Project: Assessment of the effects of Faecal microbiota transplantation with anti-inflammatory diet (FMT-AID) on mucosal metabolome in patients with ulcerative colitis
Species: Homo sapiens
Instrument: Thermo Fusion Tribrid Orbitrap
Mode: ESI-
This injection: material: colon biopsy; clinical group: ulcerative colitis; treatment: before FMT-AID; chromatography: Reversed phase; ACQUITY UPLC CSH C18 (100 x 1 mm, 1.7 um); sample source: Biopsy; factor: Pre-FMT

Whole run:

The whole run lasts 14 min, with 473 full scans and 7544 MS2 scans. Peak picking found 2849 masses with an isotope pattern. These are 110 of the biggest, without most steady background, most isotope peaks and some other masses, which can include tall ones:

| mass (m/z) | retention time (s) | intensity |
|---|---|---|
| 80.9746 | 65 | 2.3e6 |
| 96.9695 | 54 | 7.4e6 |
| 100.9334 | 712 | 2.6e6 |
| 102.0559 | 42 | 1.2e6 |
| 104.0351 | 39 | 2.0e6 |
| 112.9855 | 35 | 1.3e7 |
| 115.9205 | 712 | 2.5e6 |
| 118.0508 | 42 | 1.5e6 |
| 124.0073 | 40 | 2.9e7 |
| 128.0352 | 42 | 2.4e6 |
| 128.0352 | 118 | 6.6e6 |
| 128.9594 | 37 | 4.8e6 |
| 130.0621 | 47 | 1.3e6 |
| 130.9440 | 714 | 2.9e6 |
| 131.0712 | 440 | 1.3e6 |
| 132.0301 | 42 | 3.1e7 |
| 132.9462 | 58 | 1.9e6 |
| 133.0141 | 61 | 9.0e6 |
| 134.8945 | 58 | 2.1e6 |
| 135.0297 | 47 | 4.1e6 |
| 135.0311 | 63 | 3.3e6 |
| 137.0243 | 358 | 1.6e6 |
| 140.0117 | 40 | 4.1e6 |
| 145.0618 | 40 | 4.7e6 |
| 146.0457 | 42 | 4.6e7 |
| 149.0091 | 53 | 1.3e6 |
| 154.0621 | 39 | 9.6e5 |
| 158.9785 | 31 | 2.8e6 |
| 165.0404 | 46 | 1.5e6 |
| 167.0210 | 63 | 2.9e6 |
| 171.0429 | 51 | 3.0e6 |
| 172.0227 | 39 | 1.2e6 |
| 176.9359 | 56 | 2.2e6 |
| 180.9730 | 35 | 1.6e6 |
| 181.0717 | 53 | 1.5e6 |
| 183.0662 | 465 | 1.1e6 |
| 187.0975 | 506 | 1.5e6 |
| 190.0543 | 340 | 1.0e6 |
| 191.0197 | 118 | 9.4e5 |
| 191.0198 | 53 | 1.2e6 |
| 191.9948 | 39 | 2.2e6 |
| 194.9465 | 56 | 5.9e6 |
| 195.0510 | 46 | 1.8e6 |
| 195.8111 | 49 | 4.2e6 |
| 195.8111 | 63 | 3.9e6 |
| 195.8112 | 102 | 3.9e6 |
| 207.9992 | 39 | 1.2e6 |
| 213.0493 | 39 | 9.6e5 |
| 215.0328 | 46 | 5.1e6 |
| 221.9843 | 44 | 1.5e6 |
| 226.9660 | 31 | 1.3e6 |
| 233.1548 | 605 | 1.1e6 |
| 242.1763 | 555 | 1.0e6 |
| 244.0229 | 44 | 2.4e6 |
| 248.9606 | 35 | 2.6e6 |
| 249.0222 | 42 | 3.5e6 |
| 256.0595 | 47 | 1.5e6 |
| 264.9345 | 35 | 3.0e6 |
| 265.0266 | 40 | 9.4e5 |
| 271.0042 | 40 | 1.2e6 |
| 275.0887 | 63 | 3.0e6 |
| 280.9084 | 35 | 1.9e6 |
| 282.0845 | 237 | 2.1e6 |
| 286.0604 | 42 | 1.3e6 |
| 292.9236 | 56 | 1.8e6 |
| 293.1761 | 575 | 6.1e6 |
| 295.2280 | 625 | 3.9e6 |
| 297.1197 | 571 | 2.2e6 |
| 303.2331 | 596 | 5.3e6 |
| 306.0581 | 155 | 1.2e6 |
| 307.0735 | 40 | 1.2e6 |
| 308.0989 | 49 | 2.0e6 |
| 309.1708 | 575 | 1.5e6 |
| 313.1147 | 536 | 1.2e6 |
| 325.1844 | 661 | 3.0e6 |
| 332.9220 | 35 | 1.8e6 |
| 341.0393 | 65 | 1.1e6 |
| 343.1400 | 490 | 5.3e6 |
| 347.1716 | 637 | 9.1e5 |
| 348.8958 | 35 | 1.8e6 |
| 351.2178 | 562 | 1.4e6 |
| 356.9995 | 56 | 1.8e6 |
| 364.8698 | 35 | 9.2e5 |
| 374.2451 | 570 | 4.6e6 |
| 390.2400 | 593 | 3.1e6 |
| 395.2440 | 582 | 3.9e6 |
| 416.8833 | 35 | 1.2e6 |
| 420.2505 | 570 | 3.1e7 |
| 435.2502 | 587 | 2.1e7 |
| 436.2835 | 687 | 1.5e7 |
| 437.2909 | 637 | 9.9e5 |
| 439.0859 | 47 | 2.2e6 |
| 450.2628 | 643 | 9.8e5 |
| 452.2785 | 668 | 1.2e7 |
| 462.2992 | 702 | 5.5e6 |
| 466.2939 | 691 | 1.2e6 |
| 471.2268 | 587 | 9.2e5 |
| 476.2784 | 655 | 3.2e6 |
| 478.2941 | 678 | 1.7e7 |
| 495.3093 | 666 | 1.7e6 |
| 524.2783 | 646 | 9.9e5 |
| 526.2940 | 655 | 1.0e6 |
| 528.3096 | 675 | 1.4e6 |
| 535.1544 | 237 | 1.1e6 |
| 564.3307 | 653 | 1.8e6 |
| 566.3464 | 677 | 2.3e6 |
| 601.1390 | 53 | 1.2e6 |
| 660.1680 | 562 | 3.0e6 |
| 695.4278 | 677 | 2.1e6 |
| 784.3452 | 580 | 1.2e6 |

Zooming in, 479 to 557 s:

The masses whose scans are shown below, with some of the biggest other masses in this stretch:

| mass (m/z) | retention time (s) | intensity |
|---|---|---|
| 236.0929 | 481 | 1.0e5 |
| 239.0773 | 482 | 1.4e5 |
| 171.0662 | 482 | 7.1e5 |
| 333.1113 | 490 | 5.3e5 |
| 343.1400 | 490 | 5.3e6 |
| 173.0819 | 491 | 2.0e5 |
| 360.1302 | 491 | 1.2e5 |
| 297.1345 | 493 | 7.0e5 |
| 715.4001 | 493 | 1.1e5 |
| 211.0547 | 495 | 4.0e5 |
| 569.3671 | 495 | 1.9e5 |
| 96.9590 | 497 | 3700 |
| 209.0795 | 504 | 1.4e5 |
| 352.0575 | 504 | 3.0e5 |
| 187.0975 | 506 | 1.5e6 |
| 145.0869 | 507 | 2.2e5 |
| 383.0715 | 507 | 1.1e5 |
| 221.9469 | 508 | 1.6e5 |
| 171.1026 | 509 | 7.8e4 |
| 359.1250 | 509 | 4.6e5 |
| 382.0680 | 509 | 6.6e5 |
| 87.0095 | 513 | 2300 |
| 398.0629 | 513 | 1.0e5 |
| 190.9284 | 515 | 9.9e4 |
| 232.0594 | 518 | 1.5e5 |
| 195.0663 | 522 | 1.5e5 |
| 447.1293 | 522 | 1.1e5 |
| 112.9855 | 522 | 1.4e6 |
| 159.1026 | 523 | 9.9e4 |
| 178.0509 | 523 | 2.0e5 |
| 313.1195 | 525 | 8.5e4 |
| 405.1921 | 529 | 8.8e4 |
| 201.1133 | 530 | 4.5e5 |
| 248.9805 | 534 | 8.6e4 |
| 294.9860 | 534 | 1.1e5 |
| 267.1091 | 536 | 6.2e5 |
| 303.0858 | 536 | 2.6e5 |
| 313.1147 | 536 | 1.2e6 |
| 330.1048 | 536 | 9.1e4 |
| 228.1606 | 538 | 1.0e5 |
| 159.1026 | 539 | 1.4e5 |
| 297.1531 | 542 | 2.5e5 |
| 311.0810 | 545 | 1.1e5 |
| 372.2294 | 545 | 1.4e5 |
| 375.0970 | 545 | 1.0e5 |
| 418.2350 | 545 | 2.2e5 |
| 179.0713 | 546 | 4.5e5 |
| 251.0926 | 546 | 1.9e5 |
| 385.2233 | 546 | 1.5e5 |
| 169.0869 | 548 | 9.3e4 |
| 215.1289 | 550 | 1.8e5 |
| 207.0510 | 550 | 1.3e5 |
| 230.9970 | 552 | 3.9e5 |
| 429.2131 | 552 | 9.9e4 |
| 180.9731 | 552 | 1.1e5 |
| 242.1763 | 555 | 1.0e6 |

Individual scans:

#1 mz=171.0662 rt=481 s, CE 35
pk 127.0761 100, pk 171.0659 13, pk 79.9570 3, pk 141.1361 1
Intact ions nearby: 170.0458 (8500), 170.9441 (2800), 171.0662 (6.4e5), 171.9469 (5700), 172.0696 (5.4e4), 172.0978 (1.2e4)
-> Likely formula C8H12O4 ([M-H]-, ion C8H11O4-).
Ranked candidates for C8H12O4 [M-H]-: 27% 1,4-Cyclohexanedicarboxylic acid, O=C(O)C1CCC(C(=O)O)CC1; 73% other
Annotated peaks: 171.0659: precursor; 127.0761: C7H11O2- (CO2 lost)

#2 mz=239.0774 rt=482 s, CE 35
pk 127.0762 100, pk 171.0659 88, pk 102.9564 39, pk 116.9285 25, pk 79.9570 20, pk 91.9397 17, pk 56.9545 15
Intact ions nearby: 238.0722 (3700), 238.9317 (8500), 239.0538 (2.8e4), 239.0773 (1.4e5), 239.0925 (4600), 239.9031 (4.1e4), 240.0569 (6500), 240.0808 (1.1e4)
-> Best ion formula, uncertain: C8H15O8-.

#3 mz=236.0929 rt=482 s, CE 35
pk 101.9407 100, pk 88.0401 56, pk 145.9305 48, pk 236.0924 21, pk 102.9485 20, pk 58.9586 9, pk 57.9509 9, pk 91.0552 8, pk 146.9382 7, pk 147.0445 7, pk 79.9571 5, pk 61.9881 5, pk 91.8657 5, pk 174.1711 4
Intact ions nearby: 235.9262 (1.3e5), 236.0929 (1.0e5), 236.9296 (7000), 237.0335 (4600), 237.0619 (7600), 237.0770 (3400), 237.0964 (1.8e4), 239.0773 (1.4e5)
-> Likely formula C12H15NO4 ([M-H]-, ion C12H14NO4-). Some main peaks are unassigned, so the spectrum may be mixed. The spectrum may be mixed.

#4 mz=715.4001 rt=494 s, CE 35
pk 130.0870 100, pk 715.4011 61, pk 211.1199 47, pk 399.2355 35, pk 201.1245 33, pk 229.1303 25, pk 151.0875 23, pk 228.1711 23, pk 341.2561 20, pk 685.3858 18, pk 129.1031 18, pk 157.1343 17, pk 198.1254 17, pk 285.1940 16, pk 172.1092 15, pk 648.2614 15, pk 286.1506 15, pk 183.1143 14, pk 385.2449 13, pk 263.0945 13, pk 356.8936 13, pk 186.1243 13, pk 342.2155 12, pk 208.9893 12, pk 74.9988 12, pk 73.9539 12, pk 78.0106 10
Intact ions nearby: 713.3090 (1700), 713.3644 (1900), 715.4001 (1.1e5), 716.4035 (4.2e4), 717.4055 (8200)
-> No confident formula. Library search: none.

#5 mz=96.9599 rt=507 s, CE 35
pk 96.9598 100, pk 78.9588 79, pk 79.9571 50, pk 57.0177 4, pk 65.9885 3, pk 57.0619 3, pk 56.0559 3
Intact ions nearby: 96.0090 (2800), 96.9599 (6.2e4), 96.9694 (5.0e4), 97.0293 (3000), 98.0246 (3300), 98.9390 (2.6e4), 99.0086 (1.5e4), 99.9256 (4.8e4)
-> Reads as inorganic or metal-containing ion.

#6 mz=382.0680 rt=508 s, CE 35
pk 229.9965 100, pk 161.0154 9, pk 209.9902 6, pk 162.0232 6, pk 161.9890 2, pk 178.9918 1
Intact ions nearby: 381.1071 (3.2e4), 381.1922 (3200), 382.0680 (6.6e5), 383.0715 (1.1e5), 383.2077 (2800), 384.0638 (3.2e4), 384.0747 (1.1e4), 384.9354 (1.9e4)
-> C16H15F2N3O4S, seen as [M-H]-. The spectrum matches Pantoprazole, COc1ccnc(CS(=O)c2nc3cc(OC(F)F)ccc3[nH]2)c1OC (MSI level 2). Belongs to Organoheterocyclic compounds / Benzimidazoles.
Annotated peaks: 229.9965: C8H4F2N2O2S-•; 162.0232: C5H8NO3S-

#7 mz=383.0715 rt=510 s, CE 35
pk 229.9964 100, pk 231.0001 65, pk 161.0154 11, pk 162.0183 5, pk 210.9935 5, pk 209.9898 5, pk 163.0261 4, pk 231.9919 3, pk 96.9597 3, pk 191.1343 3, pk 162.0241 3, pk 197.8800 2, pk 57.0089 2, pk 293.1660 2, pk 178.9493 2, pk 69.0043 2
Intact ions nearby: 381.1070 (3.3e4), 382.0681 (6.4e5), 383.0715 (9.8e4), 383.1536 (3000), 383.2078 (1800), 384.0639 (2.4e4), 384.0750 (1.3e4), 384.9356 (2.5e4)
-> [M-H]- of C16H15F2N3O4S, probably Pantoprazole, COc1ccnc(CS(=O)c2nc3cc(OC(F)F)ccc3[nH]2)c1OC. Likely class: Benzimidazoles. What was isolated is the M+1 isotope of that ion.

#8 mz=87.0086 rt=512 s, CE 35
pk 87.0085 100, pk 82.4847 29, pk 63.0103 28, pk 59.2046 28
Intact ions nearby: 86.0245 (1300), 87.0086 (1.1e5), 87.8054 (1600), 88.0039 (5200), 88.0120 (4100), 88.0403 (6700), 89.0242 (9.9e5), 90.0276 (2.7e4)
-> Ion formula C3H3O3-; adduct and structure open. Possibly formed in the source.

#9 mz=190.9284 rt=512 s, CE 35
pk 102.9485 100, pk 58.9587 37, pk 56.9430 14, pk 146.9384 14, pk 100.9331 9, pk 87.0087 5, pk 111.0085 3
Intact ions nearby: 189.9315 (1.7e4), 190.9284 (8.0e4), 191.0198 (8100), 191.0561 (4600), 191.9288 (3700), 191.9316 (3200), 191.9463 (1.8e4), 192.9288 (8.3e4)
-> Reads as inorganic or metal-containing ion.

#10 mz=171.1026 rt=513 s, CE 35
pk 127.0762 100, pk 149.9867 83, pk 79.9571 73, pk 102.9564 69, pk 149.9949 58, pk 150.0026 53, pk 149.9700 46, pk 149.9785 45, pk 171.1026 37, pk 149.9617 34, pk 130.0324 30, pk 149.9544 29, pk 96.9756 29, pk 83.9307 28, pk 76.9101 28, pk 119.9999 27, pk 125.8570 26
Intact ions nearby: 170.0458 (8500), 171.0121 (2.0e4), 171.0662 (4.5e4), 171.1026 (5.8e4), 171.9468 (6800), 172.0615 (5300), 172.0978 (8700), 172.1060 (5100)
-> Likely formula C9H16O3 ([M-H]-, ion C9H15O3-). Some main peaks are unassigned, so the spectrum may be mixed. The spectrum may be mixed.

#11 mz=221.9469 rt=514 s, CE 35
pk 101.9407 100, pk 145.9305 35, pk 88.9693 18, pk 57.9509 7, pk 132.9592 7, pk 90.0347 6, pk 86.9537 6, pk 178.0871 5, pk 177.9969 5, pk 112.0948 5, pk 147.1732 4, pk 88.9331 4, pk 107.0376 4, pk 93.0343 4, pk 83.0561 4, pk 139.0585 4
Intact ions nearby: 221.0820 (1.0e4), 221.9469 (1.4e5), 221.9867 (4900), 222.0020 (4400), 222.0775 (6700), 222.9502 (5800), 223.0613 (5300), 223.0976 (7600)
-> Reads as inorganic or metal-containing ion.

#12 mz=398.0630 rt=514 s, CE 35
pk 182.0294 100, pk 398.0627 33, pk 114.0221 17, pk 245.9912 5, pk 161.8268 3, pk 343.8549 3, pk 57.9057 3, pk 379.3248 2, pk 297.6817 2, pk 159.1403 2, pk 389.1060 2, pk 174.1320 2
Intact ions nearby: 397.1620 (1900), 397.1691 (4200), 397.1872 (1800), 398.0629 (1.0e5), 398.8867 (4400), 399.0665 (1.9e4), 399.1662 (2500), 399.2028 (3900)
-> [M-H]- of C16H15F2N3O5S, probably COc1ccnc(CS(=O)(=O)c2nc3ccc(OC(F)F)cc3[nH]2)c1OC. Likely class: Benzimidazoles.
Ranked candidates for C16H15F2N3O5S [M-H]-: 80% COc1ccnc(CS(=O)(=O)c2nc3ccc(OC(F)F)cc3[nH]2)c1OC; 20% other
Annotated peaks: 398.0627: precursor; 182.0294: C5H9FNO3S-

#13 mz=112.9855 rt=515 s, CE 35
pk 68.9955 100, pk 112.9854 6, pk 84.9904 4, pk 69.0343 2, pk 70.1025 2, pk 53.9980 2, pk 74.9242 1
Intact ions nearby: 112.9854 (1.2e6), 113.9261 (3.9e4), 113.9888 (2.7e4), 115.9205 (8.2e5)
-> [M-H]- of C2HF3O2, probably Trifluoroacetic acid, O=C(O)C(F)(F)F. Likely class: Carboxylic acids and derivatives.
Ranked candidates for C2HF3O2 [M-H]-: 81% Trifluoroacetic acid, O=C(O)C(F)(F)F; 19% other
Annotated peaks: 112.9854: precursor; 84.9904: CF3O- (CO lost); 68.9955: CF3- (CO2 lost)

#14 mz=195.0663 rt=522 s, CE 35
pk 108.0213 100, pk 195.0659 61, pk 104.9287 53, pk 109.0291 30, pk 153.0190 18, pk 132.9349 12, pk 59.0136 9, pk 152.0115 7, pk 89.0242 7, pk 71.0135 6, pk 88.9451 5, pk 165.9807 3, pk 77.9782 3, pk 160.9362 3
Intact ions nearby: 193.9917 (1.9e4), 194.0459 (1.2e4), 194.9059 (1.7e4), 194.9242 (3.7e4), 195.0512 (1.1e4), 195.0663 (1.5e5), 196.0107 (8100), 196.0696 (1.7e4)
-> Likely formula C10H12O4 ([M-H]-, ion C10H11O4-).
Annotated peaks: 195.0659: precursor; 153.0190: C7H5O4- (C3H6 lost); 109.0291: C6H5O2- (C4H6O2 lost); 108.0213: C6H4O2-•; 89.0242: C3H5O3-; 71.0135: C3H3O2-; 59.0136: C2H3O2-

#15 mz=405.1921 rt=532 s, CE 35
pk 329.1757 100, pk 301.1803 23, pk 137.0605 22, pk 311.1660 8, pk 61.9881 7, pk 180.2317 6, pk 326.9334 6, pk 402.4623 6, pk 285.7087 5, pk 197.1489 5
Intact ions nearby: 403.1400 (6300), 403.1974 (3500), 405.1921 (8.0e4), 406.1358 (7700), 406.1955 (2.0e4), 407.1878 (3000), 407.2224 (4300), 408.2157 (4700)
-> Ion formula C22H29O7-; adduct and structure open. Likely class: Steroids and steroid derivatives.
Annotated peaks: 329.1757: C20H25O4- (C2H4O3 lost); 301.1803: C19H25O3-; 137.0605: C8H9O2-

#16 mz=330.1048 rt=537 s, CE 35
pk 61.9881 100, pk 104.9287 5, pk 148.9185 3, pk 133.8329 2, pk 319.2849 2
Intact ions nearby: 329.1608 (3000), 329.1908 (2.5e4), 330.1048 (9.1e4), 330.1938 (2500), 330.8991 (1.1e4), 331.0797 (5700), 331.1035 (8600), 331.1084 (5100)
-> Tentative formulas, best first: C10H20NO11-, score 0.12; C13H21N3O3PS-, score 0.10. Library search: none.

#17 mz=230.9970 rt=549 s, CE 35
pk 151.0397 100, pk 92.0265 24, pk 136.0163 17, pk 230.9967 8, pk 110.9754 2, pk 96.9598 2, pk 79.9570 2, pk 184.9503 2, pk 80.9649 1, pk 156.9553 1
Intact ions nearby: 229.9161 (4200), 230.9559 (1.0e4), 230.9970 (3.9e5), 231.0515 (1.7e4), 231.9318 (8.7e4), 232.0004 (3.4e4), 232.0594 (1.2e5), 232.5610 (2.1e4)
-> Likely formula C8H8O6S ([M-H]-, ion C8H7O6S-).
Ranked candidates for C8H8O6S [M-H]-: 49% methyl-4-hydroxybenzoate O-sulfate, COC(=O)c1ccc(OS(=O)(=O)O)cc1; 4% Vanillin-4-sulfate, COc1cc(C=O)ccc1OS(=O)(=O)O; 3% COC(=O)c1cccc(OS(=O)(=O)O)c1 (in silico); 44% other
Annotated peaks: 230.9967: precursor; 151.0397: C8H7O3- (SO3 lost); 136.0163: C7H4O3-•; 92.0265: C6H4O-•

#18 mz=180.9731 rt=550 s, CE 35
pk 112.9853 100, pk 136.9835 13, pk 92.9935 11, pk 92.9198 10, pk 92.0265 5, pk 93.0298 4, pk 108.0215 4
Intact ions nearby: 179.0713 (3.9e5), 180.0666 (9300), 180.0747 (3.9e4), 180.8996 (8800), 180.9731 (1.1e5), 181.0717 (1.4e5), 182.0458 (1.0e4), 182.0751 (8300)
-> Ion formula C3HF3NaO4-; adduct and structure open. Another ion of the same compound would help confirm this.
Annotated peaks: 136.9835: C2HF3NaO2- (CO2 lost); 112.9853: C2F3O2- (CHNaO2 lost)

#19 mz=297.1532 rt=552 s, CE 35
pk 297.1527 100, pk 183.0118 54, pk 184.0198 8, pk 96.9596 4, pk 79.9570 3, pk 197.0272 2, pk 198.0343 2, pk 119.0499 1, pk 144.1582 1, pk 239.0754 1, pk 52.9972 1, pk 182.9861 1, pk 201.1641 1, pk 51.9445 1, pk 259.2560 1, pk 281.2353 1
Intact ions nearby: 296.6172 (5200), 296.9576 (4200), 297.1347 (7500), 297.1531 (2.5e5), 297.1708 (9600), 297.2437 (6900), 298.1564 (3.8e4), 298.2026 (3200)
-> Likely formula C16H26O3S ([M-H]-, ion C16H25O3S-). Likely class: Benzene and substituted derivatives.
Ranked candidates for C16H26O3S [M-H]-: 18% 4-decan-3-ylbenzenesulfonic acid, CCCCCCCC(CC)c1ccc(S(=O)(=O)O)cc1; 7% 4-decan-2-ylbenzenesulfonic acid, CCCCCCCCC(C)c1ccc(S(=O)(=O)O)cc1; 5% 4-decylbenzenesulfonic acid, CCCCCCCCCCc1ccc(S(=O)(=O)O)cc1; 4% 4-decan-5-ylbenzenesulfonic acid, CCCCCC(CCCC)c1ccc(S(=O)(=O)O)cc1; 4% C10-LAS, CCCCCCC(CCC)c1ccc(S(=O)(=O)O)cc1; 62% other
Annotated peaks: 297.1527: precursor; 184.0198: C8H8O3S-•; 183.0118: C8H7O3S-

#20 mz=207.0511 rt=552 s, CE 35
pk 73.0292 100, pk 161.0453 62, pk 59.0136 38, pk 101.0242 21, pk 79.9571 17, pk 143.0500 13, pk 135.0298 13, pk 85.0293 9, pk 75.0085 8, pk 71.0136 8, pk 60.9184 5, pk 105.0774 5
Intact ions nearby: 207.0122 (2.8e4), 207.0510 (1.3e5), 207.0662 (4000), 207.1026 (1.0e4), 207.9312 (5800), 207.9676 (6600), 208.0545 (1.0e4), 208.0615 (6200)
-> Ion formula C7H11O7-; adduct and structure open. Likely class: Organooxygen compounds.
Annotated peaks: 161.0453: C6H9O5- (CH2O2 lost); 135.0298: C4H7O5- (C3H4O2 lost); 101.0242: C4H5O3-; 85.0293: C4H5O2-; 75.0085: C2H3O3-; 73.0292: C3H5O2-; 71.0136: C3H3O2-; 59.0136: C2H3O2-

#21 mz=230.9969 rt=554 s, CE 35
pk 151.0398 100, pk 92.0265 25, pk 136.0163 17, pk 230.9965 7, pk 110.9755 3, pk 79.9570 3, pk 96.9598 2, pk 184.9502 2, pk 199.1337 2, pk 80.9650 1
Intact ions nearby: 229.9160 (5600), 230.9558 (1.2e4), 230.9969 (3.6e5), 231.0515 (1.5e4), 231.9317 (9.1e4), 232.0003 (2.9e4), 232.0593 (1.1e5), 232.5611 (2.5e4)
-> Likely formula C8H8O6S ([M-H]-, ion C8H7O6S-).
Ranked candidates for C8H8O6S [M-H]-: 49% methyl-4-hydroxybenzoate O-sulfate, COC(=O)c1ccc(OS(=O)(=O)O)cc1; 4% Vanillin-4-sulfate, COc1cc(C=O)ccc1OS(=O)(=O)O; 3% COC(=O)c1cccc(OS(=O)(=O)O)c1 (in silico); 44% other
Annotated peaks: 230.9965: precursor; 151.0398: C8H7O3- (SO3 lost); 136.0163: C7H4O3-•; 92.0265: C6H4O-•

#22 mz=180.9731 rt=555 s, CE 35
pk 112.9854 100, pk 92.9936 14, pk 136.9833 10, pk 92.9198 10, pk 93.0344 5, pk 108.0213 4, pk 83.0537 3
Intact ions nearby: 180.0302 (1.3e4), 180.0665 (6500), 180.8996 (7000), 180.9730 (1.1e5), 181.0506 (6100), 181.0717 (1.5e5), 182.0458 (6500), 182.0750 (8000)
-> Ion formula C3HF3NaO4-; adduct and structure open. Another ion of the same compound would help confirm this.
Annotated peaks: 136.9833: C2HF3NaO2- (CO2 lost); 112.9854: C2F3O2- (CHNaO2 lost)

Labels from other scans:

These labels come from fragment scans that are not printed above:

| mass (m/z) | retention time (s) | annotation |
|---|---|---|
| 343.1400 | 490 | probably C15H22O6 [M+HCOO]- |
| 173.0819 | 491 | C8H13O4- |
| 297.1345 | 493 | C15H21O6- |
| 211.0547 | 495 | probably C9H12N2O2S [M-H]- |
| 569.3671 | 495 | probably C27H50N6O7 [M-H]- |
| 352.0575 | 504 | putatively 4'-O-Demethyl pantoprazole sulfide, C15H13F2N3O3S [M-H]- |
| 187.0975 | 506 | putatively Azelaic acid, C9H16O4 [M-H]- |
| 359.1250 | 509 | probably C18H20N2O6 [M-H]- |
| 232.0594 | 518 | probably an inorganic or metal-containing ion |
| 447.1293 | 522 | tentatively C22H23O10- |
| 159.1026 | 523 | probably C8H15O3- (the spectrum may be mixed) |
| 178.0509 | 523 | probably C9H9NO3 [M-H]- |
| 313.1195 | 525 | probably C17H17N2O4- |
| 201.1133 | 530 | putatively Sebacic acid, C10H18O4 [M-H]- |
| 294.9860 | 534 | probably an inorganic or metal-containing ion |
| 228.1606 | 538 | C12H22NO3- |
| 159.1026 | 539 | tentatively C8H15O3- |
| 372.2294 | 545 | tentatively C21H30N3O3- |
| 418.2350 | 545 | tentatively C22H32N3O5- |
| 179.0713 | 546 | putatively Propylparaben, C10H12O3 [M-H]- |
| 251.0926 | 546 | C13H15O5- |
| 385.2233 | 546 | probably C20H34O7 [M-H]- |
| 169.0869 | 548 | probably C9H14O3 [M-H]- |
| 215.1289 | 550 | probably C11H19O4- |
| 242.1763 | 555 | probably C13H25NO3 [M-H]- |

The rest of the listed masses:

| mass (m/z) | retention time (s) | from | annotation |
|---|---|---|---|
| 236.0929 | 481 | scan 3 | probably C12H15NO4 [M-H]- (the spectrum may be mixed) |
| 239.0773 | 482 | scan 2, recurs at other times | tentatively C8H15O8- (perhaps background, or a peak's tail) |
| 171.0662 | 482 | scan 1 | probably C8H12O4 [M-H]- |
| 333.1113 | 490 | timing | probably [M+Cl]- of the molecule that gives 343.1400 (C15H22O6) |
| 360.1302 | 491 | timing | probably [M+NO3]- of the molecule that gives 343.1400 (C15H22O6) |
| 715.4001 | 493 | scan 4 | no label |
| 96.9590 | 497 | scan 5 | probably an inorganic or metal-containing ion |
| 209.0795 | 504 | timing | probably [M+Na-2H]- of the molecule that gives 187.0975 (putatively Azelaic acid) |
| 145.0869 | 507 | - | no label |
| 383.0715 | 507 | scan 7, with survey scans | probably an isotope peak of 382.0680 |
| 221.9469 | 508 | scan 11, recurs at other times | probably an inorganic or metal-containing ion (perhaps background, or a peak's tail) |
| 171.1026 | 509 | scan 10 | probably C9H16O3 [M-H]- (the spectrum may be mixed) |
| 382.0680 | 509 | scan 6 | putatively Pantoprazole, C16H15F2N3O4S [M-H]- |
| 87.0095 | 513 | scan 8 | probably C3H3O3- |
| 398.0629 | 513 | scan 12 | likely COc1ccnc(CS(=O)(=O)c2nc3ccc(OC(F)F)cc3[nH]2)c1OC, C16H15F2N3O5S [M-H]- |
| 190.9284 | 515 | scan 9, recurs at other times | probably an inorganic or metal-containing ion (perhaps background, or a peak's tail) |
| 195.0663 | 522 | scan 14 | probably C10H12O4 [M-H]- |
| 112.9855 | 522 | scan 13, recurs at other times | likely Trifluoroacetic acid, C2HF3O2 [M-H]-, usually a lab contaminant (perhaps background, or a peak's tail) |
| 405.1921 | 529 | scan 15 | C22H29O7- |
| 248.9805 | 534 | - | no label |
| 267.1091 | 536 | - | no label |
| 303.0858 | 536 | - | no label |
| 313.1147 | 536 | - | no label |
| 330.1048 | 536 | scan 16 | no label |
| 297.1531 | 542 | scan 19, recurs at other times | probably C16H26O3S [M-H]- (perhaps background, or a peak's tail) |
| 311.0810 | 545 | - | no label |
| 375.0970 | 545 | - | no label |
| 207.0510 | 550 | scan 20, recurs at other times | C7H11O7- (perhaps background, or a peak's tail) |
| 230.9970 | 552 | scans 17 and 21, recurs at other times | probably C8H8O6S [M-H]- (perhaps background, or a peak's tail) |
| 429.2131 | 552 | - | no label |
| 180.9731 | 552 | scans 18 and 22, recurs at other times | probably C3HF3NaO4- (perhaps background, or a peak's tail) |

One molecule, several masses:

- At 490 s, 3 masses probably come from one molecule, C15H22O6: 343.1400 [M+HCOO]-, 333.1113 [M+Cl]- and 360.1302 [M+NO3]-.
- At 506 s, 2 masses probably come from one molecule, putatively Azelaic acid (C9H16O4): 187.0975 [M-H]- and 209.0795 [M+Na-2H]-.